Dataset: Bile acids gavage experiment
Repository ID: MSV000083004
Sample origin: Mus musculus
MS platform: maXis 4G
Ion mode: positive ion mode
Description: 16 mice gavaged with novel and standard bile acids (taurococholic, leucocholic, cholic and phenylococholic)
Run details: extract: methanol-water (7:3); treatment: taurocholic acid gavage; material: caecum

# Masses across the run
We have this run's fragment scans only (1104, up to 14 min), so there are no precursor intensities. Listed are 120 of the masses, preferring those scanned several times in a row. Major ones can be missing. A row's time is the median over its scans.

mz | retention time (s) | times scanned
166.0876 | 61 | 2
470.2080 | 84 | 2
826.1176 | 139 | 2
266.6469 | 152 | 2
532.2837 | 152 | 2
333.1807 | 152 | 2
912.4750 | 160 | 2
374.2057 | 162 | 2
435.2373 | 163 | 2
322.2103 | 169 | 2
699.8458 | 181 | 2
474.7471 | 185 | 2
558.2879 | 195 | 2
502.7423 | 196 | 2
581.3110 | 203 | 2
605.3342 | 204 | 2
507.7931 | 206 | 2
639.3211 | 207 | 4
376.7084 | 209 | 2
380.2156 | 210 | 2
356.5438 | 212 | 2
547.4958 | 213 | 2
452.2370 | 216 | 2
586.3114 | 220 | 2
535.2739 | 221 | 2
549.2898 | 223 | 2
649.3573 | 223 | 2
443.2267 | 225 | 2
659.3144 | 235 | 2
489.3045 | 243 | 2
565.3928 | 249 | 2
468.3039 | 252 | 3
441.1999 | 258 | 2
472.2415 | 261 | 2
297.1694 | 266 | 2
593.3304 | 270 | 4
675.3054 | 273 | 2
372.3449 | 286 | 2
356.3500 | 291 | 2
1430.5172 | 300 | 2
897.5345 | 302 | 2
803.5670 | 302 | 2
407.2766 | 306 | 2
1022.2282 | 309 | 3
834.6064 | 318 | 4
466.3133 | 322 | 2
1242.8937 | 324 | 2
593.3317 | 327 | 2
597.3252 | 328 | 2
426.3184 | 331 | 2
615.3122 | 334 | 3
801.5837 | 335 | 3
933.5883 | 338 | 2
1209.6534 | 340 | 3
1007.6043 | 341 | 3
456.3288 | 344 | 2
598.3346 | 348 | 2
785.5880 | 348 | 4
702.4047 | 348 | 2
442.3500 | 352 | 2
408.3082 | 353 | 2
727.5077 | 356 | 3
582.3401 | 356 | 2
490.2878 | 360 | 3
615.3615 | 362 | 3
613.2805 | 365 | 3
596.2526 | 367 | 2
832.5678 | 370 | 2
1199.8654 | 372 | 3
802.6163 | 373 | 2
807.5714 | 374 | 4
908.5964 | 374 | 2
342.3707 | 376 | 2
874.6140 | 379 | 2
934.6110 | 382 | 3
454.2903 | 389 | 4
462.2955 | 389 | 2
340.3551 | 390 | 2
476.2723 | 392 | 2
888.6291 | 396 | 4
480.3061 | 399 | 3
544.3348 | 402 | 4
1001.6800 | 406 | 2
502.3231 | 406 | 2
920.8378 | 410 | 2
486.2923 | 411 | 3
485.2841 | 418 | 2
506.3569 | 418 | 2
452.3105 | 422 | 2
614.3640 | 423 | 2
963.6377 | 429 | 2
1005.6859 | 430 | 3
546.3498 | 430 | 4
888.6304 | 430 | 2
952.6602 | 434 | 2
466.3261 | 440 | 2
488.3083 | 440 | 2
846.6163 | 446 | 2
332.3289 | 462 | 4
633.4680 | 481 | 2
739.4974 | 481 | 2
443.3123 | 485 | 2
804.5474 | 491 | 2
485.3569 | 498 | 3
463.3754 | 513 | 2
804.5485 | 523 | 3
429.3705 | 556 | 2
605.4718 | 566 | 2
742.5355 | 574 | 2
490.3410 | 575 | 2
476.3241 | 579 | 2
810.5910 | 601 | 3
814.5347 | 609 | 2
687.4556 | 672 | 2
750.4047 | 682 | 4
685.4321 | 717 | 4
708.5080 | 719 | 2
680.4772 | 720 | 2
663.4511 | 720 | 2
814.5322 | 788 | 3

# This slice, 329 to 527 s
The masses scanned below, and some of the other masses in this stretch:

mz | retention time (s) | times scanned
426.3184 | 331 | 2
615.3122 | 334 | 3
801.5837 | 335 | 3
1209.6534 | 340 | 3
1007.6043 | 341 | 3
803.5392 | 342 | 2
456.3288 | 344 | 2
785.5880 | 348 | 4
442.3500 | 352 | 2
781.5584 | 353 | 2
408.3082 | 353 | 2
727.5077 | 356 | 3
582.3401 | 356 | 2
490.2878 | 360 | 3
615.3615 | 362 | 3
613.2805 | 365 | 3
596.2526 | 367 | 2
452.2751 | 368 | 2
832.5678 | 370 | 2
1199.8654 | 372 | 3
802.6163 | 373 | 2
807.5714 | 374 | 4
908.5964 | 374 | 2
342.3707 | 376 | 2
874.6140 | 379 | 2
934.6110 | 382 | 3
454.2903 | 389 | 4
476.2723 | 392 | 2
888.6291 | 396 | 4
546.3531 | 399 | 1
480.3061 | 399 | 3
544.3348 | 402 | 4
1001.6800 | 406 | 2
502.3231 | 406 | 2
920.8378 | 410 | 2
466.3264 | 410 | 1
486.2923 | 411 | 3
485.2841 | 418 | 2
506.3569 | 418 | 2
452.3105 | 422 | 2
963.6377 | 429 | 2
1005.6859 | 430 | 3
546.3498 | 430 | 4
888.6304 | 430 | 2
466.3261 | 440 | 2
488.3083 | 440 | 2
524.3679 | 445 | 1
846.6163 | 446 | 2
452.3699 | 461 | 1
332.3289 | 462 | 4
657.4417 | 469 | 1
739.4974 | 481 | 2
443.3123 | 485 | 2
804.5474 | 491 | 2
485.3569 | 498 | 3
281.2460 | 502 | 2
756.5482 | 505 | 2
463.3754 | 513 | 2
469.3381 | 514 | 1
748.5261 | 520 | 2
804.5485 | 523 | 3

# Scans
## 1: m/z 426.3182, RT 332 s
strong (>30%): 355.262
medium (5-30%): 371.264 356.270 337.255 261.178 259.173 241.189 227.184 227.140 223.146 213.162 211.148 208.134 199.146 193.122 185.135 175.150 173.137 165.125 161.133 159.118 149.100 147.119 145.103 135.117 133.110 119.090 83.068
C24H44NO5+; most likely C24H40O5 as [M+NH4]+. No structure assigned. Estimated probability 0.93. Likely class: Steroids and steroid derivatives.
Chance of each structure for C24H40O5 [M+NH4]+: Muricholic acid, CC(CCC(=O)O)C1CCC2C3C(O)C(O)C4CC(O)CCC4(C)C3CCC12C (36%); avicholic acid, CC(CCC(=O)O)C1C(O)CC2C3C(O)CC4CC(O)CCC4(C)C3CCC21C (6%); CC(CCC(=O)O)C1CC(O)C2C3CCC4CC(O)CCC4(C)C3C(O)CC12C (5%); 1beta,3alpha,7alpha-Trihydroxy-5beta-cholan-24-oic Acid, CC(CCC(=O)O)C1CCC2C3C(O)CC4CC(O)CC(O)C4(C)C3CCC12C (5%); CC(CCC(=O)O)C1CCC2C3C(O)CC4CC(O)CCC4(C)C3C(O)CC12C (4%); none of these (44%)
Assigned peaks: 356.270 C24H36O2+•; 355.262 C24H35O2+; 337.255 C24H33O+; 211.148 C16H19+; 208.134 C12H18NO2+; 193.122 C12H17O2+; 161.133 C12H17+; 159.118 C12H15+; 135.117 C10H15+

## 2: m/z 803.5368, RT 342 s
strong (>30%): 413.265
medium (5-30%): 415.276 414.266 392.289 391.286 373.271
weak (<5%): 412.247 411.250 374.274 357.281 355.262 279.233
Composition C48H76NaO8+; not identified further. Estimated probability 1.00. Likely class: Steroids and steroid derivatives.
Assigned peaks: 413.265 C24H38NaO4+; 411.250 C24H36NaO4+; 391.286 C24H39O4+; 373.271 C22H38NaO3+

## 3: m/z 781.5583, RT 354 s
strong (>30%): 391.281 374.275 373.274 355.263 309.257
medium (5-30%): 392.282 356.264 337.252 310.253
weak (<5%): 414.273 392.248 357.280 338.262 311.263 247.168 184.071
Composition C48H77O8+; not identified further. Estimated probability 1.00. Likely class: Steroids and steroid derivatives.
Assigned peaks: 373.274 C24H37O3+; 357.280 C24H37O2+; 355.263 C24H35O2+; 337.252 C24H33O+; 309.257 C23H33+

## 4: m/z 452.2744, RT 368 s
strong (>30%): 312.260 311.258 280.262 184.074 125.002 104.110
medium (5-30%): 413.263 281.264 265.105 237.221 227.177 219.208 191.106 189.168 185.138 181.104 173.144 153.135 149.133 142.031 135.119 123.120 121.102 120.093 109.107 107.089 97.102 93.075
Composition C21H43NO7P+; not identified further. Estimated probability 0.98. Likely class: Glycerophospholipids.
Assigned peaks: 311.258 C19H35O3+; 280.262 C18H34NO+; 237.221 C16H29O+; 191.106 C12H15O2+; 184.074 C5H15NO4P+; 149.133 C11H17+; 121.102 C9H13+; 97.102 C7H13+

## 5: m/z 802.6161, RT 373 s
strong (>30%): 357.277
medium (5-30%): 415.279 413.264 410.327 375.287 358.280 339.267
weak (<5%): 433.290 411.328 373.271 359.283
Composition C48H84NO8+; not identified further. This ion alone may not settle the call. Estimated probability 0.97.
Assigned peaks: 410.327 C24H44NO4+; 375.287 C24H39O3+; 357.277 C24H37O2+; 339.267 C24H35O+

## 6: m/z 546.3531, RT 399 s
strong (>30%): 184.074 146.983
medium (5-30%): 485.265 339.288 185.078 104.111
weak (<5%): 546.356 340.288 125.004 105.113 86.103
Composition C28H53NO7P+; not identified further. Estimated probability 1.00. Likely class: Glycerophospholipids.
Assigned peaks: 546.356 C28H53NO7P+ (precursor); 340.288 C20H38NO3+; 339.288 C21H39O3+; 184.074 C5H15NO4P+; 146.983 C4H4O4P+

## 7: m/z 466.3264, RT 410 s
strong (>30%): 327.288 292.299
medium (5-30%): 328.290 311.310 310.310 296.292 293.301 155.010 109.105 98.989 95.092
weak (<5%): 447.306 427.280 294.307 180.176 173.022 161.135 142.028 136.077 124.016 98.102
C23H49NO6P+; most likely C23H48NO6P as [M+H]+. No structure assigned. Estimated probability 0.95. Likely class: Glycerophospholipids.
Assigned peaks: 327.288 C20H39O3+; 310.310 C20H40NO+; 292.299 C20H38N+; 155.010 C3H8O5P+; 124.016 C2H7NO3P+

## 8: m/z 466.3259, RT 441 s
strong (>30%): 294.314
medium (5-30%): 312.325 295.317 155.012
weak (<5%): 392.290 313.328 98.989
Composition C23H49NO6P+; not identified further. Estimated probability 1.00. Likely class: Glycerophospholipids.
Assigned peaks: 312.325 C20H42NO+; 294.314 C20H40N+

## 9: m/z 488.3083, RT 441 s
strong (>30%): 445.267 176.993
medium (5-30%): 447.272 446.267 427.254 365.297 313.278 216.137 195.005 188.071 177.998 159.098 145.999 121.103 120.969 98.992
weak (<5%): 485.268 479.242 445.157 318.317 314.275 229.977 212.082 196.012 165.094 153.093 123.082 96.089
A weak lead: LPE O-18:1, C23H48NO6P, [M+Na]+. Estimated probability 0.68.
Assigned peaks: 446.267 C20H42NNaO6P+; 445.267 C21H43NaO6P+; 313.278 C22H35N+•; 176.993 C3H7NaO5P+; 145.999 C4H5NO3P+; 120.969 C2H2O4P+

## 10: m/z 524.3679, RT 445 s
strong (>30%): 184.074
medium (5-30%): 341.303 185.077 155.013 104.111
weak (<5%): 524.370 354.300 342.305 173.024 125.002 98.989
Composition C26H55NO7P+; not identified further. Estimated probability 1.00. Likely class: Glycerophospholipids.
Assigned peaks: 524.370 C26H55NO7P+ (precursor); 184.074 C5H15NO4P+

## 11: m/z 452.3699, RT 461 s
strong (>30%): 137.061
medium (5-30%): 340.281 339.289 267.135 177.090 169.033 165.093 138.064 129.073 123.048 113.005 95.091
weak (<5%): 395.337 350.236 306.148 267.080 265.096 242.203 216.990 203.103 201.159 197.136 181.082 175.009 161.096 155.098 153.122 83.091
Composition C27H50NO4+; not identified further. Estimated probability 0.91.
Assigned peaks: 339.289 C21H39O3+; 177.090 C11H13O2+; 161.096 C11H13O+; 137.061 C8H9O2+

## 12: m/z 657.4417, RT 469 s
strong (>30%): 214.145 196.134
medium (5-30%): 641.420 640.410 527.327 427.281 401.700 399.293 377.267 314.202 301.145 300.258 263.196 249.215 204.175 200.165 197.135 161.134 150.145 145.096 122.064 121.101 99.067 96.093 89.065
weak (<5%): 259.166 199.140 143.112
[M+NH4]+ of C33H57N3O9, probably Enniatin B, CC(C)C1OC(=O)C(C(C)C)N(C)C(=O)C(C(C)C)OC(=O)C(C(C)C)N(C)C(=O)C(C(C)C)OC(=O)C(C(C)C)N(C)C1=O. Estimated probability 0.80. Likely class: Peptidomimetics.
Chance of each structure for C33H57N3O9 [M+NH4]+: Enniatin B, CC(C)C1OC(=O)C(C(C)C)N(C)C(=O)C(C(C)C)OC(=O)C(C(C)C)N(C)C(=O)C(C(C)C)OC(=O)C(C(C)C)N(C)C1=O (80%); CCCC1OC(=O)C(C(C)C)N(C)C(=O)C(CCC)OC(=O)C(C(C)C)N(C)C(=O)C(CCC)OC(=O)C(C(C)C)N(C)C1=O (4%); CCC(C)C1OC(=O)C(C(C)C)N(C)C(=O)C(C(C)C)OC(=O)C(C(C)C)N(C)C(=O)C(C(C)C)OC(=O)C(C(C)C)NC1=O (3%); none of these (13%)
Assigned peaks: 527.327 C31H45NO6+•; 427.281 C22H39N2O6+; 263.196 C12H27N2O4+; 259.166 C12H23N2O4+; 214.145 C11H20NO3+; 204.175 C14H22N+; 200.165 C11H22NO2+; 196.134 C11H18NO2+; 121.101 C9H13+

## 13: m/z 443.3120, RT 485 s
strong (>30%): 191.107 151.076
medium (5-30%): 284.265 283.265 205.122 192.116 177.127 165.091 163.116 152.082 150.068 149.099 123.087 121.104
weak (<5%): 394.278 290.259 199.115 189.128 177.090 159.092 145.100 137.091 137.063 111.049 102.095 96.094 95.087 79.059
[M+H]+ of C28H42O4; a weak lead is CC(=CCCC1(C)CCc2c(C)c(O)cc(C)c2O1)CCC=C(C)CCCC(C)C(=O)O or something close to it. Estimated probability 0.51. Likely class: Prenol lipids.
Chance of each structure for C28H42O4 [M+H]+: CC(=CCCC1(C)CCc2c(C)c(O)cc(C)c2O1)CCC=C(C)CCCC(C)C(=O)O (8%); COc1cc(C)c2c(c1)CCC(C)(CCC=C(C)CCC=C(C)CCCC(C)C(=O)O)O2 (8%); CC(=CCCC1(C)CCc2cc(O)c(C)c(C)c2O1)CCC=C(C)CCCC(C)C(=O)O (in silico) (7%); COC(=O)C(C)CCCC(C)=CCCC(C)=CCCC1(C)CCc2cc(O)cc(C)c2O1 (4%); none of these (73%)
Assigned peaks: 283.265 C18H35O2+; 205.122 C13H17O2+; 192.116 C12H16O2+•; 191.107 C12H15O2+; 177.127 C12H17O+; 177.090 C11H13O2+; 165.091 C10H13O2+; 151.076 C9H11O2+

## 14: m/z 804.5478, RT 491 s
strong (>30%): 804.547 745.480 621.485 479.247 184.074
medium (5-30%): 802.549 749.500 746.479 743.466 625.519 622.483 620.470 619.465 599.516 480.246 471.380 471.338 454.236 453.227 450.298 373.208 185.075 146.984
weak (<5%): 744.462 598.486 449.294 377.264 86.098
C46H79NO8P+; most likely C46H78NO8P as [M+H]+. No structure assigned. Estimated probability 0.78. Likely class: Glycerophospholipids.
Assigned peaks: 804.547 C46H79NO8P+ (precursor); 746.479 C42H69NO8P+; 745.480 C43H70O8P+; 619.465 C40H61NO4+•; 598.486 C38H64NO4+; 479.247 C25H38NO6P+•; 454.236 C23H37NO6P+; 453.227 C23H36NO6P+•; 184.074 C5H15NO4P+; 146.984 C4H4O4P+

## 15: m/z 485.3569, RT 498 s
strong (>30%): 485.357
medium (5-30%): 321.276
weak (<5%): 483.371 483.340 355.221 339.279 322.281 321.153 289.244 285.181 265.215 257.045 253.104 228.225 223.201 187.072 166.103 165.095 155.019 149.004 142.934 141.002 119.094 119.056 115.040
C29H50NaO4+; most likely C29H50O4 as [M+Na]+. No structure assigned. Estimated probability 0.84. Likely class: Prenol lipids. This ion alone may not settle the call.
Assigned peaks: 485.357 C29H50NaO4+ (precursor); 321.276 C19H38NaO2+; 285.181 C17H26NaO2+; 187.072 C10H12NaO2+; 115.040 C5H7O3+

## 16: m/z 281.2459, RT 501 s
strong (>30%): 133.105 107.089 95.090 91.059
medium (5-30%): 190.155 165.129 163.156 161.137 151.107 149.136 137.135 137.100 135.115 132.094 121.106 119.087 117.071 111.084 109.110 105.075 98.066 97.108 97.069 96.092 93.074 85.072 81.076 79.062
Composition C18H33O2+; not identified further. Some main peaks are unassigned, so the spectrum may be mixed.

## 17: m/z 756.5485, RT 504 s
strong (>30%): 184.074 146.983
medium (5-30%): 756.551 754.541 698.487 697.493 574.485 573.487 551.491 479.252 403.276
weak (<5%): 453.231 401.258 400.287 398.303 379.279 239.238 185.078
C42H79NO8P+; most likely C42H78NO8P as [M+H]+. No structure assigned. Estimated probability 0.81. Likely class: Glycerophospholipids.
Assigned peaks: 756.551 C42H79NO8P+ (precursor); 574.485 C36H64NO4+; 573.487 C37H65O4+; 400.287 C25H38NO3+; 184.074 C5H15NO4P+; 146.983 C4H4O4P+

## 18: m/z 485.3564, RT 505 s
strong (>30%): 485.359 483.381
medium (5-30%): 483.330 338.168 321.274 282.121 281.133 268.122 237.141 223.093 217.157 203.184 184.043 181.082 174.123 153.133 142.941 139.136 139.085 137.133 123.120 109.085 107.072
Small ions: 174.123 C7H16N3O2+, 137.133 C10H17+. No confident formula. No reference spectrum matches.

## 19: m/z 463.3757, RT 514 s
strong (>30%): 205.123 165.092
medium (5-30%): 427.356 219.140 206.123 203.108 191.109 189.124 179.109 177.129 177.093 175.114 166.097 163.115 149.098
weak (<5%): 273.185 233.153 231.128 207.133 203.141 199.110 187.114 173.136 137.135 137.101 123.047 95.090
C29H51O4+; most likely C29H50O4 as [M+H]+. No structure assigned. A better scan would help confirm this. Estimated probability 0.73.
Assigned peaks: 427.356 C29H47O2+; 233.153 C15H21O2+; 219.140 C14H19O2+; 205.123 C13H17O2+; 203.108 C13H15O2+; 165.092 C10H13O2+

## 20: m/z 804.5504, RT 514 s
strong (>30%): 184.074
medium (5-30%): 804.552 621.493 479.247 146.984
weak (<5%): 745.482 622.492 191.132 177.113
Likely the lipid PC 38:7 (C46H78NO8P, [M+H]+). Estimated probability 0.89.
Assigned peaks: 804.552 C46H79NO8P+ (precursor); 745.482 C43H70O8P+; 184.074 C5H15NO4P+; 146.984 C4H4O4P+

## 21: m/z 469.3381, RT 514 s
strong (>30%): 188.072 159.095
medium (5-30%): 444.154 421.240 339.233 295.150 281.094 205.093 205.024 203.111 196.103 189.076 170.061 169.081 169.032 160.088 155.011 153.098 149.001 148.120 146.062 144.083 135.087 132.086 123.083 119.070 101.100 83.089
Likely the lipid FA 18:1 amide of tryptophan (C29H44N2O3, [M+H]+).

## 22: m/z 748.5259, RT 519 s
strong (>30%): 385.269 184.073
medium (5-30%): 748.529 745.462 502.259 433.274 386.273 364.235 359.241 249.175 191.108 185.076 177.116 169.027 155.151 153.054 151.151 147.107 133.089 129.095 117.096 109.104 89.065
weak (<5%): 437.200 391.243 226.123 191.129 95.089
Tentative composition C43H75NO7P+. Estimated probability 0.64. Likely class: Glycerophospholipids.
Assigned peaks: 748.529 C43H75NO7P+ (precursor); 385.269 C18H42O6P+; 226.123 C15H16NO+; 191.129 C9H19O4+; 191.108 C12H15O2+; 184.073 C5H15NO4P+; 169.027 C4H10O5P+; 153.054 C8H9O3+; 133.089 C9H11N+•

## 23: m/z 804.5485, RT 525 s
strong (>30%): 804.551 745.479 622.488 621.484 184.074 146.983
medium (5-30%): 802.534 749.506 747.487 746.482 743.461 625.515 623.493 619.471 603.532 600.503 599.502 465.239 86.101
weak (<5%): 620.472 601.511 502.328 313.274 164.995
C44H80NNaO8P+; most likely C44H80NO8P as [M+Na]+. No structure assigned. Estimated probability 0.82. Likely class: Glycerophospholipids.
Assigned peaks: 804.551 C44H80NNaO8P+ (precursor); 749.506 C41H75NaO8P+; 745.479 C41H71NaO8P+; 146.983 C4H4O4P+

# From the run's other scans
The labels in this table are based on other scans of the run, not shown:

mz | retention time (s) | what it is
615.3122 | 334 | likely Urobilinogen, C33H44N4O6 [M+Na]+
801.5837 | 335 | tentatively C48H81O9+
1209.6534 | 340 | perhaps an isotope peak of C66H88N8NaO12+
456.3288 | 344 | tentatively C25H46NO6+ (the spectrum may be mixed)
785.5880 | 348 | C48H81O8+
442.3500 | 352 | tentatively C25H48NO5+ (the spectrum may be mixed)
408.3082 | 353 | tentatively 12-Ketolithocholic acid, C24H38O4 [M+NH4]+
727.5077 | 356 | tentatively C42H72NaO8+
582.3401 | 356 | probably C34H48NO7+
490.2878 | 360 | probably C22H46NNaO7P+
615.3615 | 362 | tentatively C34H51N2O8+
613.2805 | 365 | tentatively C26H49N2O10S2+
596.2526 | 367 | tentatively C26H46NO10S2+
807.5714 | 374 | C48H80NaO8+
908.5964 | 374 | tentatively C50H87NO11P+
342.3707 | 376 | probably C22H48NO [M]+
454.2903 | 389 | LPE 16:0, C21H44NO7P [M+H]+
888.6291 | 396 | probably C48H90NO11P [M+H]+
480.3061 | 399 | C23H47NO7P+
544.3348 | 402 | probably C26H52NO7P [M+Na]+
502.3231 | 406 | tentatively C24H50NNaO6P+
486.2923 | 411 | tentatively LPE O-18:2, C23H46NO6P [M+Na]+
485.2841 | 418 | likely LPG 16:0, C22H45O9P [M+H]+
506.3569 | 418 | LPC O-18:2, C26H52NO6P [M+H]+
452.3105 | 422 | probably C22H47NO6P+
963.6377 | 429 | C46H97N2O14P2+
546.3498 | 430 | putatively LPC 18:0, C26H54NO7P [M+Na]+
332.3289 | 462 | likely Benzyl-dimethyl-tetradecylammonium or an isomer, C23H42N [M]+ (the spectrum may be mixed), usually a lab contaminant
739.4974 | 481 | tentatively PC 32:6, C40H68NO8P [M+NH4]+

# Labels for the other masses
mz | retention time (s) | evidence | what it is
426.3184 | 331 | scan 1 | probably C24H40O5 [M+NH4]+
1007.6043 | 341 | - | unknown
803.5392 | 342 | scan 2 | C48H76NaO8+
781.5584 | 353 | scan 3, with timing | probably [2M+H]+ of the molecule that gives 408.3082 (tentatively 12-Ketolithocholic acid)
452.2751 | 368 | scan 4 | C21H43NO7P+
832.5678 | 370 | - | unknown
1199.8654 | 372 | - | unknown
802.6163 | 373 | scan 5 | probably C48H84NO8+
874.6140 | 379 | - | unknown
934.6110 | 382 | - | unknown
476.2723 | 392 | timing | probably [M+Na]+ of the molecule that gives 454.2903 (LPE 16:0)
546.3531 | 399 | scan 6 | C28H53NO7P+
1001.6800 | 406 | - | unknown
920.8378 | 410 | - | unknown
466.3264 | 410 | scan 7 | probably C23H48NO6P [M+H]+
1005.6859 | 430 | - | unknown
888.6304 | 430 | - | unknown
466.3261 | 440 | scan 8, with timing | probably [M+H]+ of the molecule that gives 488.3083 (tentatively LPE O-18:1)
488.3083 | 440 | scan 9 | tentatively LPE O-18:1, C23H48NO6P [M+Na]+
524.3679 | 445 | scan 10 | C26H55NO7P+
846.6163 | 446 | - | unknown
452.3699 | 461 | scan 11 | C27H50NO4+
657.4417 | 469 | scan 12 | likely Enniatin B, C33H57N3O9 [M+NH4]+
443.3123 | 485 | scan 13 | tentatively CC(=CCCC1(C)CCc2c(C)c(O)cc(C)c2O1)CCC=C(C)CCCC(C)C(=O)O or an isomer, C28H42O4 [M+H]+
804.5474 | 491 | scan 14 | probably C46H78NO8P [M+H]+
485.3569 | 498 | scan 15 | probably C29H50O4 [M+Na]+
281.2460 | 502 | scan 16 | probably C18H33O2+ (the spectrum may be mixed)
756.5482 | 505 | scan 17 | probably C42H78NO8P [M+H]+
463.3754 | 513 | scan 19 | probably C29H50O4 [M+H]+
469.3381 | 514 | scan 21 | likely FA 18:1 amide of tryptophan, C29H44N2O3 [M+H]+
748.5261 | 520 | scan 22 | tentatively C43H75NO7P+
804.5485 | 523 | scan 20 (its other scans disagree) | likely PC 38:7, C46H78NO8P [M+H]+

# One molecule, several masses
- At 353 s, 2 masses probably come from one molecule, tentatively 12-Ketolithocholic acid (C24H38O4): 408.3082 [M+NH4]+ and 781.5584 [2M+H]+.
- At 389 s, 2 masses probably come from one molecule, LPE 16:0 (C21H44NO7P): 454.2903 [M+H]+ and 476.2723 [M+Na]+.
- At 440 s, 2 masses probably come from one molecule, tentatively LPE O-18:1 (C23H48NO6P): 488.3083 [M+Na]+ and 466.3261 [M+H]+.